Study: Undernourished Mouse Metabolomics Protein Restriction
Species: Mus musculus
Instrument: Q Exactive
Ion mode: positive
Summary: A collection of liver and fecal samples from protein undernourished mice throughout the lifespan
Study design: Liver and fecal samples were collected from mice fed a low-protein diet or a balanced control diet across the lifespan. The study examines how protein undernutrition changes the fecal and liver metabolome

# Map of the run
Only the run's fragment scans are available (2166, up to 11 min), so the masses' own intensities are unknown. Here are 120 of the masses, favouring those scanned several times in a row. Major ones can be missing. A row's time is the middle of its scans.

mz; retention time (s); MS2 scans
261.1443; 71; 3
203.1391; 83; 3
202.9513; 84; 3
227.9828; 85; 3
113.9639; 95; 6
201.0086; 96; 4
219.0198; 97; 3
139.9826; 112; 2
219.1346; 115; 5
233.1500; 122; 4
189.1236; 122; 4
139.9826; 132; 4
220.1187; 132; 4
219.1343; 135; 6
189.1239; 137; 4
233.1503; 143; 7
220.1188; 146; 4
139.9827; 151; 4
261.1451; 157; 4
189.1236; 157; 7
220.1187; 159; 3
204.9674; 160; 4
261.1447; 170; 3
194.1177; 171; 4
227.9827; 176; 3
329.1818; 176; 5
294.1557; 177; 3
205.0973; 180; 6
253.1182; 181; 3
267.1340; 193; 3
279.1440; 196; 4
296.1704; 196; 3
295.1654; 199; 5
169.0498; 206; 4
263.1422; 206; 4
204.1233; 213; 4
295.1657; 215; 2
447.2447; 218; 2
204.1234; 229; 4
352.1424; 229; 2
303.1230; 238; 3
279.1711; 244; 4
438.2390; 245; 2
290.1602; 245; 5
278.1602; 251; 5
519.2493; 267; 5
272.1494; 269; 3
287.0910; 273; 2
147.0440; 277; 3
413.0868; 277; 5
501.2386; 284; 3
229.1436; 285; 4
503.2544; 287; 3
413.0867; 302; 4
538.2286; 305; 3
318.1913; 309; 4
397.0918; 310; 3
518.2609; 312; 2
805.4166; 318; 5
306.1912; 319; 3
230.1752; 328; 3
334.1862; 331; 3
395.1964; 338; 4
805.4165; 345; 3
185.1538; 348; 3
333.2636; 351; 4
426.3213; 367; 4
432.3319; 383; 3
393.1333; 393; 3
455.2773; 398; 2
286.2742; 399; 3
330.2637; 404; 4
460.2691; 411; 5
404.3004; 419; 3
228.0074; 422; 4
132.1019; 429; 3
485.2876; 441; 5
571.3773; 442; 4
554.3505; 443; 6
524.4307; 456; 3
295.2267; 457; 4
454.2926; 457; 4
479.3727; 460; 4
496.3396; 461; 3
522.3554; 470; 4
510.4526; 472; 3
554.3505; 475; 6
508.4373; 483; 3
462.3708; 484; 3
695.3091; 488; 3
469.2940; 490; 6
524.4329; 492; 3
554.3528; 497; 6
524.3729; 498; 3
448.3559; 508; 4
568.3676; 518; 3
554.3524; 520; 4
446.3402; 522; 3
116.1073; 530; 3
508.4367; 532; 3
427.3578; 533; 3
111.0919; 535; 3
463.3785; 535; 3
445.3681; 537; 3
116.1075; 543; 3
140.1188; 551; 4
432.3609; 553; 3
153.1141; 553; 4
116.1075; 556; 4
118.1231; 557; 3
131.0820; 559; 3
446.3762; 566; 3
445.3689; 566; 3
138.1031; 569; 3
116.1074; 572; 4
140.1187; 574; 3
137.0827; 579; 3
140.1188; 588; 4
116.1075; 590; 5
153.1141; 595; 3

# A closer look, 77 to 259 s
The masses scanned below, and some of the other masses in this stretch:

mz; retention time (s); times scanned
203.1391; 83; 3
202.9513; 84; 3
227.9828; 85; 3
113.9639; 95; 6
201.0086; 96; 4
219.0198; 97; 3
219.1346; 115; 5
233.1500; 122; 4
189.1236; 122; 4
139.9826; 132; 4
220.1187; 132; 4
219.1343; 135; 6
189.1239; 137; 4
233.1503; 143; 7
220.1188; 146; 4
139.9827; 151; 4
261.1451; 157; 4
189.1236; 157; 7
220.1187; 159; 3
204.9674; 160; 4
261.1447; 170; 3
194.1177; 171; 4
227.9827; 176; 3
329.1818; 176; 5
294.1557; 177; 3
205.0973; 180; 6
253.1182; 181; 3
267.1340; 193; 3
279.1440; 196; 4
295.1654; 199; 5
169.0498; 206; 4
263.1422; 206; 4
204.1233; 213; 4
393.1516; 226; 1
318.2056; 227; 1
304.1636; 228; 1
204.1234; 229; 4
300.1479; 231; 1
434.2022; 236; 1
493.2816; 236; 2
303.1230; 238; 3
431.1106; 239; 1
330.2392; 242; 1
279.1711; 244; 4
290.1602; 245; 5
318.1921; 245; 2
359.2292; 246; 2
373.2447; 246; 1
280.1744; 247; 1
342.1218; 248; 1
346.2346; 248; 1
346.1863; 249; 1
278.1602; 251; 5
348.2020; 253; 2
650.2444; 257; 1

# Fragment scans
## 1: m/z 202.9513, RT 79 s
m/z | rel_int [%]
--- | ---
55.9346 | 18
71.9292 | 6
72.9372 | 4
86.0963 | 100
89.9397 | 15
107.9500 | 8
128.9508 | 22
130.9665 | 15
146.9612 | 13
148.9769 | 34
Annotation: Likely inorganic or metal-containing ion.

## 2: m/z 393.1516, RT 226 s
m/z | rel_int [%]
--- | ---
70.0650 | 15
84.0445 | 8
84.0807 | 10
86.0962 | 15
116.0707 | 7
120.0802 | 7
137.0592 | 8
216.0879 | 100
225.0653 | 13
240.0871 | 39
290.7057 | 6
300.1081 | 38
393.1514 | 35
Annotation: [M+H]+ of C16H20N6O6; best candidate, uncertain: COC(=O)NC(C(=O)OC)C(O)Cc1c(C)nc2n(C)c3nc[nH]c3c(=O)n12. Likely class: Carboxylic acids and derivatives.
Fragment ions:
  70.0650 = C4H8N+
  84.0445 = C4H6NO+
  84.0807 = C5H10N+
  86.0962 = C5H12N+
  116.0707 = C5H10NO2+
  120.0802 = C8H10N+
  137.0592 = C8H9O2+
  216.0879 = C10H10N5O+
  225.0653 = C13H9N2O2+
  300.1081 = C14H14N5O3+ loss of C2H7NO3
  393.1514 = C16H21N6O6+ precursor
Structure candidates for C16H20N6O6 [M+H]+, most likely first:
  0.65 COC(=O)NC(C(=O)OC)C(O)Cc1c(C)nc2n(C)c3nc[nH]c3c(=O)n12
  0.35 something else

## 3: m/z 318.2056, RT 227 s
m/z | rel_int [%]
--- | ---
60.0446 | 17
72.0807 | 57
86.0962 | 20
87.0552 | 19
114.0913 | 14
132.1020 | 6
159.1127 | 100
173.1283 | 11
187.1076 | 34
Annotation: By mass alone: 132.1020 C6H14NO2+, 114.0913 C6H12NO+, 87.0552 C3H7N2O+, 86.0962 C5H12N+, 72.0807 C4H10N+, 60.0446 C2H6NO+. Often a marker: 86.0962 (leucine or isoleucine immonium); isomers are possible.

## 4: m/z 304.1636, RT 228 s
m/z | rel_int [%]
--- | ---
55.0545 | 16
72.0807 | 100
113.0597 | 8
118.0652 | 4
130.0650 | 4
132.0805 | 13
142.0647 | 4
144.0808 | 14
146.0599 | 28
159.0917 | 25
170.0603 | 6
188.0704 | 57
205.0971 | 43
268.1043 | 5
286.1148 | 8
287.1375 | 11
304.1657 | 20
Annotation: Likely Val-trp, CC(C)C(N)C(=O)NC(Cc1c[nH]c2ccccc12)C(=O)O or a close isomer (C16H21N3O3, [M+H]+). Likely class: Carboxylic acids and derivatives.
Fragment ions:
  55.0545 = C4H7+
  72.0807 = C4H10N+
  113.0597 = C6H9O2+
  118.0652 = C8H8N+
  130.0650 = C9H8N+
  132.0805 = C9H10N+
  142.0647 = C10H8N+
  144.0808 = C10H10N+
  146.0599 = C9H8NO+
  159.0917 = C10H11N2+
  170.0603 = C11H8NO+
  188.0704 = C11H10NO2+
  205.0971 = C11H13N2O2+ loss of C5H9NO
  287.1375 = C16H19N2O3+ loss of NH3
  304.1657 = C16H22N3O3+ precursor

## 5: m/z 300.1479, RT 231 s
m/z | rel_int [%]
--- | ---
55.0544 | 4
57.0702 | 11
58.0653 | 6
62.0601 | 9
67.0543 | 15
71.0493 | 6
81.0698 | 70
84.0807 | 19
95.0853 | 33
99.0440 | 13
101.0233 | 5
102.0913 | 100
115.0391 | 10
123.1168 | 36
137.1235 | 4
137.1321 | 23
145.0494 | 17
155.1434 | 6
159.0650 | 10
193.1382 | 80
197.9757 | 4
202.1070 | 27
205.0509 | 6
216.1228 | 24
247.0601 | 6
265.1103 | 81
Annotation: Best ion formula, uncertain: C11H26NO6S+. A better scan would help confirm this.
Fragment ions:
  55.0544 = C4H7+
  57.0702 = C4H9+
  67.0543 = C5H7+
  71.0493 = C4H7O+
  81.0698 = C6H9+
  95.0853 = C7H11+
  99.0440 = C5H7O2+
  101.0233 = C4H5O3+
  115.0391 = C5H7O3+
  123.1168 = C9H15+
  137.1321 = C10H17+
  145.0494 = C6H9O4+
  155.1434 = C10H19O+
  159.0650 = C7H11O4+
  202.1070 = C9H16NO4+
  216.1228 = C10H18NO4+
  265.1103 = C11H21O5S+ loss of H2O + NH3

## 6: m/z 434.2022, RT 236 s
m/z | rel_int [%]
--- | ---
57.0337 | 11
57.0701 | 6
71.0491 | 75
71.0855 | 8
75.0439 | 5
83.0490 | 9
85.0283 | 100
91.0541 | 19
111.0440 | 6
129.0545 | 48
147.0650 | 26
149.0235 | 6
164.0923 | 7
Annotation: Likely formula C19H28O10 ([M+NH4]+, ion C19H32NO10+). Likely class: Organooxygen compounds.
Fragment ions:
  57.0337 = C3H5O+
  57.0701 = C4H9+
  71.0491 = C4H7O+
  71.0855 = C5H11+
  75.0439 = C3H7O2+
  83.0490 = C5H7O+
  85.0283 = C4H5O2+
  91.0541 = C7H7+
  111.0440 = C6H7O2+
  129.0545 = C6H9O3+
  147.0650 = C6H11O4+
  149.0235 = C8H5O3+
  164.0923 = C6H14NO4+
Structure candidates for C19H28O10 [M+NH4]+, most likely first:
  0.15 hydrangeifolin I, CC1OC(OCC2OC(OCc3ccccc3)C(O)C(O)C2O)C(O)C(O)C1O
  0.12 CC1OC(OC2C(OCc3ccccc3)OC(CO)C(O)C2O)C(O)C(O)C1O
  0.73 something else

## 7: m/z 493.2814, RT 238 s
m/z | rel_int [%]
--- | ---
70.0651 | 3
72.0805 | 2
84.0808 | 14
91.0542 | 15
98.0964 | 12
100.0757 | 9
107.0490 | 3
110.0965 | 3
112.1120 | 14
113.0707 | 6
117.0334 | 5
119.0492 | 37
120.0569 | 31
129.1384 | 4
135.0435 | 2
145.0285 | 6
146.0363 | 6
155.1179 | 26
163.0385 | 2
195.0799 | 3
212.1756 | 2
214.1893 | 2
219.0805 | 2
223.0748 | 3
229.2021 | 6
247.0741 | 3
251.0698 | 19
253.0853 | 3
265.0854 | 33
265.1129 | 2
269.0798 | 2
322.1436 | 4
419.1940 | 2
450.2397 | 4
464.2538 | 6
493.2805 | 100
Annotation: Likely formula C28H36N4O4 ([M+H]+, ion C28H37N4O4+).
Fragment ions:
  70.0651 = C4H8N+
  72.0805 = C4H10N+
  84.0808 = C5H10N+
  91.0542 = C7H7+
  98.0964 = C6H12N+
  100.0757 = C5H10NO+
  107.0490 = C7H7O+
  110.0965 = C7H12N+
  112.1120 = C7H14N+
  113.0707 = C5H9N2O+
  117.0334 = C8H5O+
  119.0492 = C8H7O+
  120.0569 = C8H8O+•
  129.1384 = C7H17N2+
  135.0435 = C8H7O2+
  145.0285 = C9H5O2+
  146.0363 = C9H6O2+•
  155.1179 = C8H15N2O+
  163.0385 = C9H7O3+
  195.0799 = C14H11O+
  212.1756 = C11H22N3O+
  219.0805 = C16H11O+
  223.0748 = C15H11O2+
  229.2021 = C11H25N4O+
  251.0698 = C16H11O3+
  253.0853 = C16H13O3+
  265.0854 = C17H13O3+
  269.0798 = C16H13O4+
  322.1436 = C20H20NO3+
  450.2397 = C26H32N3O4+ loss of C2H5N
  464.2538 = C27H34N3O4+ loss of CH3N
  493.2805 = C28H37N4O4+ precursor
Structure candidates for C28H36N4O4 [M+H]+, most likely first:
  0.24 O=C1C2c3cc(ccc3OC2c2ccc(O)cc2)C2CC(O)=NCCCN1CCCCNCCCN2
  0.20 O=C1CC2NCCCNCCCCN(CCCN1)C(=O)C=Cc1ccc(O)c(c1)Oc1ccc2cc1
  0.06 O=C1CC2NCCCNCCCCN(CCCN1)C(=O)C1c3c(cccc32)OC1c1ccc(O)cc1
  0.03 O=C1CC2NCCCCNCCCN(CCCN1)C(=O)C1c3cc2ccc3OC1c1ccc(O)cc1
  0.47 something else

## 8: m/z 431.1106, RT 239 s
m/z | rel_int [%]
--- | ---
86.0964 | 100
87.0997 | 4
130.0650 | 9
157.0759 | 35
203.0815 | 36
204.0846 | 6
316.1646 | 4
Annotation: By mass alone: 157.0759 C10H9N2+, 130.0650 C9H8N+, 86.0964 C5H12N+. Often a marker: 86.0964 (leucine or isoleucine immonium); isomers are possible.

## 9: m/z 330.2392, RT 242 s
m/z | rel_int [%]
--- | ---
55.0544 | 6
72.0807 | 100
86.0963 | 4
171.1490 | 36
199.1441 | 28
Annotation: Likely formula C16H31N3O4 ([M+H]+, ion C16H32N3O4+).
Fragment ions:
  55.0544 = C4H7+
  72.0807 = C4H10N+
  86.0963 = C5H12N+
  171.1490 = C9H19N2O+
  199.1441 = C10H19N2O2+
Structure candidates for C16H31N3O4 [M+H]+, most likely first:
  0.29 Val-Val-Leu, CC(C)CC(NC(=O)C(NC(=O)C(N)C(C)C)C(C)C)C(=O)O
  0.18 Val-Val-Ile, CCC(C)C(NC(=O)C(NC(=O)C(N)C(C)C)C(C)C)C(=O)O
  0.53 something else

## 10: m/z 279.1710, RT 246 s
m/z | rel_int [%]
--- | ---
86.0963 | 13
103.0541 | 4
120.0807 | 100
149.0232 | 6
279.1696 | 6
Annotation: [M+H]+ of C15H22N2O3; a weak lead is H-Phe-Leu-OH, CC(C)CC(NC(=O)C(N)Cc1ccccc1)C(=O)O or something close to it. Likely class: Carboxylic acids and derivatives.
Fragment ions:
  86.0963 = C5H12N+
  103.0541 = C8H7+
  120.0807 = C8H10N+
  149.0232 = C8H5O3+
  279.1696 = C15H23N2O3+ precursor

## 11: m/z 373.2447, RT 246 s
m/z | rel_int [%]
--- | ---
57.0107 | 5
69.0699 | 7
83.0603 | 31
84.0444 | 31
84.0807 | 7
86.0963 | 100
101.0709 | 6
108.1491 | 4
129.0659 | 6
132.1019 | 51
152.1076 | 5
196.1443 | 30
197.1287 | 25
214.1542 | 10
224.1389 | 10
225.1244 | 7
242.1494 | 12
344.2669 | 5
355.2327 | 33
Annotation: Likely formula C17H32N4O5 ([M+H]+, ion C17H33N4O5+).
Fragment ions:
  69.0699 = C5H9+
  83.0603 = C4H7N2+
  84.0444 = C4H6NO+
  84.0807 = C5H10N+
  86.0963 = C5H12N+
  101.0709 = C4H9N2O+
  129.0659 = C5H9N2O2+
  132.1019 = C6H14NO2+
  152.1076 = C9H14NO+
  196.1443 = C10H18N3O+
  197.1287 = C10H17N2O2+
  214.1542 = C10H20N3O2+
  224.1389 = C11H18N3O2+
  242.1494 = C11H20N3O3+
  355.2327 = C17H31N4O4+ loss of H2O
Structure candidates for C17H32N4O5 [M+H]+, most likely first:
  0.08 Gln-Ile-Leu, CCC(C)C(NC(=O)C(N)CCC(N)=O)C(=O)NC(CC(C)C)C(=O)O
  0.05 Gln-Leu-Ile, CCC(C)C(NC(=O)C(CC(C)C)NC(=O)C(N)CCC(N)=O)C(=O)O
  0.05 Gln-Leu-Leu, CC(C)CC(NC(=O)C(CC(C)C)NC(=O)C(N)CCC(N)=O)C(=O)O
  0.82 something else

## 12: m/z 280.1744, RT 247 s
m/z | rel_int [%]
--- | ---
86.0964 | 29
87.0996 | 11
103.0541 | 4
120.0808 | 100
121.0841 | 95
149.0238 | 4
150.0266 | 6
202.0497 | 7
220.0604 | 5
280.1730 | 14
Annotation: [M+H]+ of C15H22N2O3; a weak lead is H-Ile-Phe, CCC(C)C(N)C(=O)NC(Cc1ccccc1)C(=O)O or something close to it. Likely class: Carboxylic acids and derivatives. What was isolated is the M+1 isotope of that ion.

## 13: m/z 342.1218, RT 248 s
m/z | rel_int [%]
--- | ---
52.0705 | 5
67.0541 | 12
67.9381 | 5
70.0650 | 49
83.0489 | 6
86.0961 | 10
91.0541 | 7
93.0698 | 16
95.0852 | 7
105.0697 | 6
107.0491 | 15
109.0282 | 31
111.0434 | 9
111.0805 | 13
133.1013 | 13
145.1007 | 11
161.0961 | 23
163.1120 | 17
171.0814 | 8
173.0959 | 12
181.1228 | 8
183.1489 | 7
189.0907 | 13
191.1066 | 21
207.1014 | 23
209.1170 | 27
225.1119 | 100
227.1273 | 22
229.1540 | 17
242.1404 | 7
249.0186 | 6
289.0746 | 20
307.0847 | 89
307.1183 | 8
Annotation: Best ion formula, uncertain: C12H24NO8S+.
Fragment ions:
  67.0541 = C5H7+
  83.0489 = C5H7O+
  91.0541 = C7H7+
  93.0698 = C7H9+
  95.0852 = C7H11+
  105.0697 = C8H9+
  107.0491 = C7H7O+
  109.0282 = C6H5O2+
  111.0434 = C6H7O2+
  111.0805 = C7H11O+
  133.1013 = C10H13+
  145.1007 = C11H13+
  161.0961 = C11H13O+
  163.1120 = C11H15O+
  173.0959 = C12H13O+
  181.1228 = C11H17O2+
  289.0746 = C12H17O6S+ loss of 2 H2O + NH3
  307.0847 = C12H19O7S+ loss of H2O + NH3

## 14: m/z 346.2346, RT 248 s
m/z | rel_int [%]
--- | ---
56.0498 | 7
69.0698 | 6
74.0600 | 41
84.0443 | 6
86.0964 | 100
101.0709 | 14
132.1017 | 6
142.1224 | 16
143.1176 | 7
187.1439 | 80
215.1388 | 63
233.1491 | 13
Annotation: Likely formula C16H31N3O5 ([M+H]+, ion C16H32N3O5+). Likely class: Polypeptides.
Fragment ions:
  56.0498 = C3H6N+
  69.0698 = C5H9+
  74.0600 = C3H8NO+
  84.0443 = C4H6NO+
  86.0964 = C5H12N+
  101.0709 = C4H9N2O+
  132.1017 = C6H14NO2+
  142.1224 = C8H16NO+
  143.1176 = C7H15N2O+
  187.1439 = C9H19N2O2+
  215.1388 = C10H19N2O3+
  233.1491 = C10H21N2O4+
Structure candidates for C16H31N3O5 [M+H]+, most likely first:
  0.13 Thr-Ile-Ile, CCC(C)C(NC(=O)C(NC(=O)C(N)C(C)O)C(C)CC)C(=O)O
  0.07 Thr-Ile-Leu, CCC(C)C(NC(=O)C(N)C(C)O)C(=O)NC(CC(C)C)C(=O)O
  0.05 Thr-Leu-Ile, CCC(C)C(NC(=O)C(CC(C)C)NC(=O)C(N)C(C)O)C(=O)O
  0.75 something else

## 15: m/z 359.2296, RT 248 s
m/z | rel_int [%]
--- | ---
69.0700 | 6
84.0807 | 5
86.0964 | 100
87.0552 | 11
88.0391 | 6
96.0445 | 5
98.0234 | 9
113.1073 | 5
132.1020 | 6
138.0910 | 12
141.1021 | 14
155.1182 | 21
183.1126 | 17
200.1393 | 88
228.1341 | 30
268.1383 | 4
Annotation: [M+H]+ of C16H30N4O5; a weak lead is Asn-Leu-Ile, CCC(C)C(NC(=O)C(CC(C)C)NC(=O)C(N)CC(N)=O)C(=O)O or something close to it. Likely class: Polypeptides.
Fragment ions:
  69.0700 = C5H9+
  84.0807 = C5H10N+
  86.0964 = C5H12N+
  87.0552 = C3H7N2O+
  88.0391 = C3H6NO2+
  96.0445 = C5H6NO+
  98.0234 = C4H4NO2+
  113.1073 = C6H13N2+
  132.1020 = C6H14NO2+
  138.0910 = C8H12NO+
  141.1021 = C7H13N2O+
  155.1182 = C8H15N2O+
  183.1126 = C9H15N2O2+
  200.1393 = C9H18N3O2+
  228.1341 = C10H18N3O3+

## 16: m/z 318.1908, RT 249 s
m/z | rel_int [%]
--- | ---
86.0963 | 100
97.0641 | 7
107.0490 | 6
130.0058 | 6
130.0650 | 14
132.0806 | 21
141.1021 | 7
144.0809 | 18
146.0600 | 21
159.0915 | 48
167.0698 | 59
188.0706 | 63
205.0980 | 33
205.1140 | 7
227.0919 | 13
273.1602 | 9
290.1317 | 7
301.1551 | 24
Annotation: Best ion formula, uncertain: C15H28NO6+. This spectrum alone may not be enough to confirm it.
Fragment ions:
  97.0641 = C6H9O+
  107.0490 = C7H7O+
  167.0698 = C9H11O3+

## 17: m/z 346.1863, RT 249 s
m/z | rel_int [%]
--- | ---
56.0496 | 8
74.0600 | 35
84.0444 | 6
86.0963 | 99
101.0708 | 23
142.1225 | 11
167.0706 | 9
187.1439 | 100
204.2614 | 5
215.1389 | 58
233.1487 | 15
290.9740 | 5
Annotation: By mass alone: 167.0706 C9H11O3+, 142.1225 C8H16NO+, 101.0708 C4H9N2O+, 86.0963 C5H12N+, 84.0444 C4H6NO+, 74.0600 C3H8NO+, 56.0496 C3H6N+. Often a marker: 86.0963 (leucine or isoleucine immonium); isomers are possible.

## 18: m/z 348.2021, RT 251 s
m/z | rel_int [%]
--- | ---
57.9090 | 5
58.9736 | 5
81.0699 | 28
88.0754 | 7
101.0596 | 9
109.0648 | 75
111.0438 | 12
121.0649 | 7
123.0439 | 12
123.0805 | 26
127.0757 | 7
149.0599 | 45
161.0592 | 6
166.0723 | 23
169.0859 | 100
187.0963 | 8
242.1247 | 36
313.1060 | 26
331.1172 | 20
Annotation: Likely formula C16H26O7 ([M+NH4]+, ion C16H30NO7+).
Fragment ions:
  81.0699 = C6H9+
  101.0596 = C5H9O2+
  109.0648 = C7H9O+
  111.0438 = C6H7O2+
  121.0649 = C8H9O+
  123.0439 = C7H7O2+
  123.0805 = C8H11O+
  127.0757 = C7H11O2+
  149.0599 = C9H9O2+
  161.0592 = C10H9O2+
  169.0859 = C9H13O3+
  187.0963 = C9H15O4+

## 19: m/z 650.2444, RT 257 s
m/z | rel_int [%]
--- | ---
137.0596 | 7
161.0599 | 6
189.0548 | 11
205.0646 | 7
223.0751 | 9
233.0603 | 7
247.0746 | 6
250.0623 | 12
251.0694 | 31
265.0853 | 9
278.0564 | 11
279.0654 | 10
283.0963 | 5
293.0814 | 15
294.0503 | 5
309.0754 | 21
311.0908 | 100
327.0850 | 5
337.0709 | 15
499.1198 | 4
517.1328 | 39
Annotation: Best ion formula, uncertain: C31H40NO14+.
Fragment ions:
  137.0596 = C8H9O2+
  161.0599 = C10H9O2+
  189.0548 = C11H9O3+
  205.0646 = C15H9O+
  223.0751 = C15H11O2+
  233.0603 = C16H9O2+
  247.0746 = C17H11O2+
  250.0623 = C16H10O3+•
  251.0694 = C16H11O3+
  265.0853 = C17H13O3+
  278.0564 = C17H10O4+•
  279.0654 = C17H11O4+
  283.0963 = C17H15O4+
  293.0814 = C18H13O4+
  309.0754 = C18H13O5+
  311.0908 = C18H15O5+
  327.0850 = C18H15O6+
  337.0709 = C19H13O6+
  517.1328 = C25H25O12+

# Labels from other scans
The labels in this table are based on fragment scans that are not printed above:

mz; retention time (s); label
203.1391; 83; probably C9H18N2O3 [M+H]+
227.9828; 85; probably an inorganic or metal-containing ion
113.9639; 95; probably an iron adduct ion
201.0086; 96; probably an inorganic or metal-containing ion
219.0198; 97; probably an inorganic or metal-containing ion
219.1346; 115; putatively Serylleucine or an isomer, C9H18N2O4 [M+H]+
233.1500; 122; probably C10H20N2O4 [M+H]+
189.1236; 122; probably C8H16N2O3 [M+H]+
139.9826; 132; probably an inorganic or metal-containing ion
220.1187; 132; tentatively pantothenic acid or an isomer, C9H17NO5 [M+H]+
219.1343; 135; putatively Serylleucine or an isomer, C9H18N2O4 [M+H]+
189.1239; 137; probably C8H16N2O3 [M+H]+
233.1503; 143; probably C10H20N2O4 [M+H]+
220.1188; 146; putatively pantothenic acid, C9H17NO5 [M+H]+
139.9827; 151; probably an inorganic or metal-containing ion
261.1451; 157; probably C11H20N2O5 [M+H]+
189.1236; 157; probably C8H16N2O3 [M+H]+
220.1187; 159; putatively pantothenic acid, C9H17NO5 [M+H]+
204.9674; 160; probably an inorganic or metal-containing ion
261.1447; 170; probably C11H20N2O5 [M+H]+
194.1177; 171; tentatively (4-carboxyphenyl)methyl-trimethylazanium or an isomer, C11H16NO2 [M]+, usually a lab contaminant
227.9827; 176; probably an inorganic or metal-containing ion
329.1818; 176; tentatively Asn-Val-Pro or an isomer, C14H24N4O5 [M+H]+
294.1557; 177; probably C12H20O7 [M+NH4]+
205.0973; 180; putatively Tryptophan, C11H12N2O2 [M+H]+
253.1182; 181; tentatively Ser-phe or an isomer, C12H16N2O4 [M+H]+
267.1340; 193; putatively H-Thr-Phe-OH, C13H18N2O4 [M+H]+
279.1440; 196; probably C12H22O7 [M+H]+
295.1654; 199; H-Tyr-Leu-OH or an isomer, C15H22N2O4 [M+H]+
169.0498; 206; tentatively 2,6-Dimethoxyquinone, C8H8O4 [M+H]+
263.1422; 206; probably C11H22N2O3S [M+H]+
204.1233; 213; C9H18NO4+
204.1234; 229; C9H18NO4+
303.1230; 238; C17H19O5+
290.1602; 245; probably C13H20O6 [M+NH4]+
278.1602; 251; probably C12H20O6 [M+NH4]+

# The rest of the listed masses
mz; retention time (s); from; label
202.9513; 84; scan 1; probably an inorganic or metal-containing ion
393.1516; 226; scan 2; tentatively COC(=O)NC(C(=O)OC)C(O)Cc1c(C)nc2n(C)c3nc[nH]c3c(=O)n12, C16H20N6O6 [M+H]+
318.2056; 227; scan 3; unassigned
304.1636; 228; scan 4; likely Val-trp or an isomer, C16H21N3O3 [M+H]+
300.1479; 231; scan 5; tentatively C11H26NO6S+
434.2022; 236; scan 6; probably C19H28O10 [M+NH4]+
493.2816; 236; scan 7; probably C28H36N4O4 [M+H]+
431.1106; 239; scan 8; unassigned
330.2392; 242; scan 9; probably C16H31N3O4 [M+H]+
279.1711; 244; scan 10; tentatively H-Phe-Leu-OH or an isomer, C15H22N2O3 [M+H]+
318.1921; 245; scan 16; tentatively C15H28NO6+
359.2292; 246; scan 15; tentatively Asn-Leu-Ile or an isomer, C16H30N4O5 [M+H]+
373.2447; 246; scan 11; probably C17H32N4O5 [M+H]+
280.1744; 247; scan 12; perhaps an isotope peak of C15H23N2O3+
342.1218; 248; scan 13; tentatively C12H24NO8S+
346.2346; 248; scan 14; probably C16H31N3O5 [M+H]+
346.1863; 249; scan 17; unassigned
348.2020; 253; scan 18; probably C16H26O7 [M+NH4]+
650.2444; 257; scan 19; tentatively C31H40NO14+